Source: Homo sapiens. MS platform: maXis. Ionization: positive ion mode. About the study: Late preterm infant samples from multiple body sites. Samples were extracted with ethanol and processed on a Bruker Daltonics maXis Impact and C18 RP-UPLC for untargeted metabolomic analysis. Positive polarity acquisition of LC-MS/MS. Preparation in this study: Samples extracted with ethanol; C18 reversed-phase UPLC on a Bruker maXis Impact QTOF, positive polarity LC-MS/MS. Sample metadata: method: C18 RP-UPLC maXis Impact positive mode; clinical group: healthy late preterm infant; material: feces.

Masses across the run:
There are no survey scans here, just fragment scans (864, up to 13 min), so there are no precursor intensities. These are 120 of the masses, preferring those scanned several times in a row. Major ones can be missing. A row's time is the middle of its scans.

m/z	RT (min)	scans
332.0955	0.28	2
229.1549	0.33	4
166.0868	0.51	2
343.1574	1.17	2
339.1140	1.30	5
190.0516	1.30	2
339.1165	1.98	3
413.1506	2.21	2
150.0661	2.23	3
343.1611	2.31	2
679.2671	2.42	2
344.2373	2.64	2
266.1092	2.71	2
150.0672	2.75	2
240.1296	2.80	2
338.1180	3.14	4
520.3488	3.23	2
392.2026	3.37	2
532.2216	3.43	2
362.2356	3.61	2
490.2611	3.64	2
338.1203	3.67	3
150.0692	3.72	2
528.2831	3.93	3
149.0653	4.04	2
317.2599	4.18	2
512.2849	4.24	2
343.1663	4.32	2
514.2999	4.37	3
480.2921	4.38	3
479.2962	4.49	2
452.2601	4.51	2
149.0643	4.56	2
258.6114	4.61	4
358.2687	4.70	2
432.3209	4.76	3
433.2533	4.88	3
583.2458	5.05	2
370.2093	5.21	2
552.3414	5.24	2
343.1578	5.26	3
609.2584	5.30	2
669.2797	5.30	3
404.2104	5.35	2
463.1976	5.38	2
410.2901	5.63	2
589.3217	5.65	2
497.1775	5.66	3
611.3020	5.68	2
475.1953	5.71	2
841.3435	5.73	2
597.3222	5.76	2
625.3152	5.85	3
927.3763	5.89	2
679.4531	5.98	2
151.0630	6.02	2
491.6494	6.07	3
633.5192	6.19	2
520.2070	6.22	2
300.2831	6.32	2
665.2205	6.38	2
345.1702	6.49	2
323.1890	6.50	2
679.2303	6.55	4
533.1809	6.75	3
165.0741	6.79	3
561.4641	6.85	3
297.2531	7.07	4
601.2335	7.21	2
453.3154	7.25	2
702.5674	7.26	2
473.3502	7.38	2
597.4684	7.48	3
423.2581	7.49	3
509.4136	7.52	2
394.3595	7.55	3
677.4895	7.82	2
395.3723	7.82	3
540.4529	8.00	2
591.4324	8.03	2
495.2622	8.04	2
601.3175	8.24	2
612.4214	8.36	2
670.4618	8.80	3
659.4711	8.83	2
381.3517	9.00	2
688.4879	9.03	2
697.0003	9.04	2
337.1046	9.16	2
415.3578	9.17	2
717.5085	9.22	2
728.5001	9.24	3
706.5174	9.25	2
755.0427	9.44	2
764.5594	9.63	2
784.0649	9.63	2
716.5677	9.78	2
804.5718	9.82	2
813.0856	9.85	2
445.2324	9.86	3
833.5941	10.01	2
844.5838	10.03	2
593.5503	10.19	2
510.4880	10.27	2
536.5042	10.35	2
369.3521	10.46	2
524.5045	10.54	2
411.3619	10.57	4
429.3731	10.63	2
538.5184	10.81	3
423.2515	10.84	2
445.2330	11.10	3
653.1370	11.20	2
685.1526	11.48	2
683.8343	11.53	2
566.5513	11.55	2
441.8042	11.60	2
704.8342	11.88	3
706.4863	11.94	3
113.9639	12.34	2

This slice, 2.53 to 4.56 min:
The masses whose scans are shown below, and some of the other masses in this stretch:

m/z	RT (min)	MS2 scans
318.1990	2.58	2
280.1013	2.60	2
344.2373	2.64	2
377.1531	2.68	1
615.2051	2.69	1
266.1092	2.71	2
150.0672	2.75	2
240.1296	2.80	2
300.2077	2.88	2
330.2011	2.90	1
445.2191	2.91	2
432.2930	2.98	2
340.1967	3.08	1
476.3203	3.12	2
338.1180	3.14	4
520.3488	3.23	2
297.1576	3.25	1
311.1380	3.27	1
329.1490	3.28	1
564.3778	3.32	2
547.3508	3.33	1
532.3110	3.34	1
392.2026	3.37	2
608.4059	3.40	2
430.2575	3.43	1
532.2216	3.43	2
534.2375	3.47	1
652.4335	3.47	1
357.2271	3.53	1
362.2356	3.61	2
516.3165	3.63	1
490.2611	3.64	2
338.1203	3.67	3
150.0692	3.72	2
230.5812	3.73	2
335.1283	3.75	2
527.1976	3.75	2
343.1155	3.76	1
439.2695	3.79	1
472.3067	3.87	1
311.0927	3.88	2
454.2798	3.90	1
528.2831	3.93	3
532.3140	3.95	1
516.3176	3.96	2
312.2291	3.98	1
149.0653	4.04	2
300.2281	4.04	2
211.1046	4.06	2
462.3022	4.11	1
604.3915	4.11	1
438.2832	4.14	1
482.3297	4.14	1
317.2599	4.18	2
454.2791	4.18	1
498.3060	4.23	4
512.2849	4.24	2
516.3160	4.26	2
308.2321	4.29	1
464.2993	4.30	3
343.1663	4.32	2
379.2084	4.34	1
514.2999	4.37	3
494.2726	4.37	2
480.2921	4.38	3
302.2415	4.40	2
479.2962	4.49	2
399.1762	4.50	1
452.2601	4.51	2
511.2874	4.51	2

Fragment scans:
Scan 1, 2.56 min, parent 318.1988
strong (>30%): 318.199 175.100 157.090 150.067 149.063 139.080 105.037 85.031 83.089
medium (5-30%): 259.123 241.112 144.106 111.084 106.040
Precursor loses C3H9N to 259.123. Formula: undetermined. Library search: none.

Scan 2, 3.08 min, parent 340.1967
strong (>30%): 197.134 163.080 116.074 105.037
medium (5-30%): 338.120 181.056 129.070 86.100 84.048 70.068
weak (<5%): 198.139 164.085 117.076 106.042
Ion formula probably C15H26N5O4+. This spectrum alone may not be enough to confirm it. Much of the strong signal is not assigned to this ion.

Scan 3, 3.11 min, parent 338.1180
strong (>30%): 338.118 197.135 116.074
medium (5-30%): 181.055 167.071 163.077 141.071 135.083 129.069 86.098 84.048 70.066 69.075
Fragments with one fitting formula: 86.098 C5H12N+, 70.066 C4H8N+. Possible markers: 86.098 (leucine or isoleucine immonium). Ranked ion formulas (unconfirmed): C16H21NO5P+, score 0.10. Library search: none.

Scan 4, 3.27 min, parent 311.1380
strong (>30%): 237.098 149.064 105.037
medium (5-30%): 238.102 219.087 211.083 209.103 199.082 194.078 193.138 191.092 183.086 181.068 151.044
The ion is C16H20N2NaO3+. Another ion of the same compound would help confirm this. Much of the strong signal is not assigned to this ion.

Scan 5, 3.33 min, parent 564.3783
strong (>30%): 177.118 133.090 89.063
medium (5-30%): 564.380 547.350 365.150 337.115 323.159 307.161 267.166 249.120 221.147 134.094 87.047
Ion formula probably C28H54NO10+. This spectrum alone may not be enough to confirm it. (p = 0.55).
Peak formulas, by exact mass: 337.115: C13H21O10+ | 547.350: C28H51O10+ loss of NH3 | 564.380: precursor

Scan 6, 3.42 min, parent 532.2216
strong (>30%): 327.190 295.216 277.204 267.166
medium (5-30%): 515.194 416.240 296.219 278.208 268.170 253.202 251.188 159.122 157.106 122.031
Precursor loses NH3 to 515.194. Formula: undetermined. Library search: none.

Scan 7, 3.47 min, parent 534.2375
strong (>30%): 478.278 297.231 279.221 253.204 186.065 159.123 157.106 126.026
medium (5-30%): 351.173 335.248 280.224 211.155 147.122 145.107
Formula: undetermined. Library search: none.

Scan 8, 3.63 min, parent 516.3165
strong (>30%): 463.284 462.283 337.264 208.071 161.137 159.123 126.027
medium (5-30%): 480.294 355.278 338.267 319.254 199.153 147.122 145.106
Precursor loses 2 H2O to 480.294, 3 H2O to 462.283. Formula: undetermined. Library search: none.

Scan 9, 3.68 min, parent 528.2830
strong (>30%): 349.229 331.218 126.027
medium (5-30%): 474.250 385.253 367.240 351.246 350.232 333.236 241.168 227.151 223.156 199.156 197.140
Precursor loses 3 H2O to 474.250. Formula: undetermined. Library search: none.

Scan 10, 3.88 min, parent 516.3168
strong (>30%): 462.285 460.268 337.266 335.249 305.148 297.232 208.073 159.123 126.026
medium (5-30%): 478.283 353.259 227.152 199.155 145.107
Ion formula probably C26H46NO9+. This scan alone may not settle the call. (p = 0.70).
Peak formulas, by exact mass: 462.285: C26H40NO6+ loss of 3 H2O

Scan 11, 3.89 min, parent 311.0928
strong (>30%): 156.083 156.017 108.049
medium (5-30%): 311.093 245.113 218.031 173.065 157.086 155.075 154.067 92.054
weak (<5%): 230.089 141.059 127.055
Formula: undetermined. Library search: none.

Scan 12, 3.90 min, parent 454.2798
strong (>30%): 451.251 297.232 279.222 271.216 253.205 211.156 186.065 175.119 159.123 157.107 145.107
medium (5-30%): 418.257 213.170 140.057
Precursor loses 2 H2O to 418.257. Formula: undetermined. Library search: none.

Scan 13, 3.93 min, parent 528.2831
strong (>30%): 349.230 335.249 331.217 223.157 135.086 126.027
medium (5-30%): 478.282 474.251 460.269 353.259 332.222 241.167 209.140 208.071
Precursor loses 3 H2O to 474.251. Formula: undetermined. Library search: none.

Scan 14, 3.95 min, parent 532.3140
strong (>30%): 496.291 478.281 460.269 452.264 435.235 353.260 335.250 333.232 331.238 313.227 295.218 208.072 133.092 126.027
Precursor loses 2 H2O to 496.291, 3 H2O to 478.281. Formula: undetermined. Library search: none.

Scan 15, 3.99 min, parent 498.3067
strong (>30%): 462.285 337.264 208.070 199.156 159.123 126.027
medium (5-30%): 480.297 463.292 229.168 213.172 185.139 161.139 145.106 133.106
Ion formula probably C26H44NO8+. Another ion of the same compound would help confirm this. (p = 0.50).
Peak formulas, by exact mass: 462.285: C26H40NO6+ loss of 2 H2O | 480.297: C26H42NO7+ loss of H2O

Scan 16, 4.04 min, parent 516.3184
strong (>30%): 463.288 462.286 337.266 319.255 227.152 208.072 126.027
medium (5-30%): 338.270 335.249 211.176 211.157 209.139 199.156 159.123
Ion formula probably C26H46NO9+. This scan alone may not settle the call.

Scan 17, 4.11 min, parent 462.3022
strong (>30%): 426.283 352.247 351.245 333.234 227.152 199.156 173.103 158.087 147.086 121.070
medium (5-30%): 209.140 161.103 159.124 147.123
Precursor loses 2 H2O to 426.283. Formula: undetermined. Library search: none.

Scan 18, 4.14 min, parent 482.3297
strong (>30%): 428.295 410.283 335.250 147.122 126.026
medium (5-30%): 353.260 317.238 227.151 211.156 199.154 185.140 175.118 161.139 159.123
Precursor loses 3 H2O to 428.295. Fragments with one fitting formula: 161.139 C6H17N4O+. Formula: undetermined. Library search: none.

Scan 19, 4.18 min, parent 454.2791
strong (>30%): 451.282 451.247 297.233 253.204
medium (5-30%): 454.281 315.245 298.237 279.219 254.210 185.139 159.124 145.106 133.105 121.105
Ion formula probably C22H41NNaO7+. Another ion of the same compound would help confirm this. (p = 0.72).
Peak formulas, by exact mass: 279.219: C14H31O5+ | 454.281: precursor

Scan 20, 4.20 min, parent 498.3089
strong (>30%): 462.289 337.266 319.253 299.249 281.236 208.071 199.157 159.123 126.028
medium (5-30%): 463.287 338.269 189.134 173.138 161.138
Precursor loses 2 H2O to 462.289. Formula: undetermined. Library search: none.

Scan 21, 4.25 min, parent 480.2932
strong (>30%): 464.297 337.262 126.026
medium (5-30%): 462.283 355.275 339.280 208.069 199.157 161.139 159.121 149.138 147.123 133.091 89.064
Precursor loses H2O to 462.283. Fragments with one fitting formula: 161.139 C6H17N4O+, 149.138 C5H17N4O+. Formula: undetermined. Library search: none.

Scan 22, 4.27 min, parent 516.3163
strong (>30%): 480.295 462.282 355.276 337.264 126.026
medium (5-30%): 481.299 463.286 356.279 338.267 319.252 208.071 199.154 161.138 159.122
Precursor loses 2 H2O to 480.295, 3 H2O to 462.282. Formula: undetermined. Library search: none.

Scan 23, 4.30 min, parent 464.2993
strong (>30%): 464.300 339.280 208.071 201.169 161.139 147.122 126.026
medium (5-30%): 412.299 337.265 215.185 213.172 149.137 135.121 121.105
Ion formula probably C26H42NO6+. This scan alone may not settle the call. Much of the strong signal is not assigned to this ion.

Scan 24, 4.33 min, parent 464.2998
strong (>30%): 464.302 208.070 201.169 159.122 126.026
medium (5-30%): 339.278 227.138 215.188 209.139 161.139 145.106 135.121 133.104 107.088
Ion formula probably C26H42NO6+. This scan alone may not settle the call. Much of the strong signal is not assigned to this ion.

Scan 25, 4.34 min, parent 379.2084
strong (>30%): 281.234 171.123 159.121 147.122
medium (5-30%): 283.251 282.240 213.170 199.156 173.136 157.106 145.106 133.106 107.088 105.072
Precursor loses H3PO4 to 281.234. Formula: undetermined. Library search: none.

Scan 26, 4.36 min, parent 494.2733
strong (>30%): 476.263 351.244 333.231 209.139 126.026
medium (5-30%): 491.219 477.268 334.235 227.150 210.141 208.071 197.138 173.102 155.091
Precursor loses H2O to 476.263. Formula: undetermined. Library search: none.

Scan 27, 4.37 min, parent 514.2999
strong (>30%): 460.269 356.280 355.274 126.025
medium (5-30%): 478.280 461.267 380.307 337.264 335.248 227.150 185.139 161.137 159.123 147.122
Precursor loses 2 H2O to 478.280, 3 H2O to 460.269. Formula: undetermined. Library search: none.

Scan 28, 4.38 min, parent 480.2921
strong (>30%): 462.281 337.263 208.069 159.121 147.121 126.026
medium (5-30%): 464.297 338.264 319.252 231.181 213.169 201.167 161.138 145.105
Precursor loses H2O to 462.281. Ranked ion formulas (unconfirmed): C25H42N3O4S+, score 0.14. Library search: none.

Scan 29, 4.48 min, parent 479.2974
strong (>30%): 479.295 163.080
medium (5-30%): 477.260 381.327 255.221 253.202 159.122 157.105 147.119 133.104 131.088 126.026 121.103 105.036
Fragments with one fitting formula: 121.103 C9H13+. Formula: undetermined. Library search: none.

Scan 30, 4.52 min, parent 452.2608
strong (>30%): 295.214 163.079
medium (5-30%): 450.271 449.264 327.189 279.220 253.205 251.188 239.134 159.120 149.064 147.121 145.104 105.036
Ranked ion formulas (unconfirmed): C23H38N3O4S+, score 0.12. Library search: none.

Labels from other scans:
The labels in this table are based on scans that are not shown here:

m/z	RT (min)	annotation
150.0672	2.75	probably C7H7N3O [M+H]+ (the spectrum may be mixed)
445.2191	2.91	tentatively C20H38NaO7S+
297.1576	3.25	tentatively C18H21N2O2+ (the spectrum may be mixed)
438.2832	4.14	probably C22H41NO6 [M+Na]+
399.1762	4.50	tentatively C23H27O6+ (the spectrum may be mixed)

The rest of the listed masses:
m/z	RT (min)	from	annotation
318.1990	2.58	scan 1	unassigned
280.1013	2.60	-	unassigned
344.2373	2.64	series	likely a PEG-type polymer or detergent, one of a series with steps of C2H4O
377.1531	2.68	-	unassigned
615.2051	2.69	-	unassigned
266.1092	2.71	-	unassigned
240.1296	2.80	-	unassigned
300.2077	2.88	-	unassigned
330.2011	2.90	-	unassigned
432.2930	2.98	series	likely a PEG-type polymer or detergent, one of a series with steps of C2H4O
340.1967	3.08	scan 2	tentatively C15H26N5O4+ (the spectrum may be mixed)
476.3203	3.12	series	likely a PEG-type polymer or detergent, one of a series with steps of C2H4O
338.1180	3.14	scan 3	unassigned
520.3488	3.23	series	likely a PEG-type polymer or detergent, one of a series with steps of C2H4O
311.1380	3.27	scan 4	probably C16H20N2NaO3+ (the spectrum may be mixed)
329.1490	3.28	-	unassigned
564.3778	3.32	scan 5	tentatively C28H54NO10+, in a PEG-type series, so probably a contaminant
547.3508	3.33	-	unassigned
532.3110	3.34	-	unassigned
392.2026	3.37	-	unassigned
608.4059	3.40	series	likely a PEG-type polymer or detergent, one of a series with steps of C2H4O
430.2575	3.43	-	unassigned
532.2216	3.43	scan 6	unassigned
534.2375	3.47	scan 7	unassigned
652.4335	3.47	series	likely a PEG-type polymer or detergent, one of a series with steps of C2H4O
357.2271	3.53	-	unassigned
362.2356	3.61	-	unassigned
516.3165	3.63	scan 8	unassigned
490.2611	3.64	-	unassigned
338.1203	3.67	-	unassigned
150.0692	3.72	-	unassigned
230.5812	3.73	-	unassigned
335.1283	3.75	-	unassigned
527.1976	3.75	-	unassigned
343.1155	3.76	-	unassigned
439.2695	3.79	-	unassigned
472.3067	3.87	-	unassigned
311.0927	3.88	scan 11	unassigned
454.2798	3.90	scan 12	unassigned
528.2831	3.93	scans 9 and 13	unassigned
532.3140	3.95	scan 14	unassigned
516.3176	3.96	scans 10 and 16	tentatively C26H46NO9+
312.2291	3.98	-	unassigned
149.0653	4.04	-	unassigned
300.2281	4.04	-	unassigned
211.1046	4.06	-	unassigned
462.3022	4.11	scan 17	unassigned
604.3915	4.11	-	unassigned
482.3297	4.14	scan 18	unassigned
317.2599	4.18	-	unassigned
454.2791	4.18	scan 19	tentatively C22H41NNaO7+
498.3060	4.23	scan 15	tentatively C26H44NO8+
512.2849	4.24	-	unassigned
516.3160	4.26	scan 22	unassigned
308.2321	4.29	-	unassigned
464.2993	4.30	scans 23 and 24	tentatively C26H42NO6+ (the spectrum may be mixed)
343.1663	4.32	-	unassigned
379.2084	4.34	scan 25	unassigned
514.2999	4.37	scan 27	unassigned
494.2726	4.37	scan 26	unassigned
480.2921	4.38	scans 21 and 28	unassigned
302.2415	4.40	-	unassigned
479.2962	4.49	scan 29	unassigned
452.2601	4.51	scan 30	unassigned
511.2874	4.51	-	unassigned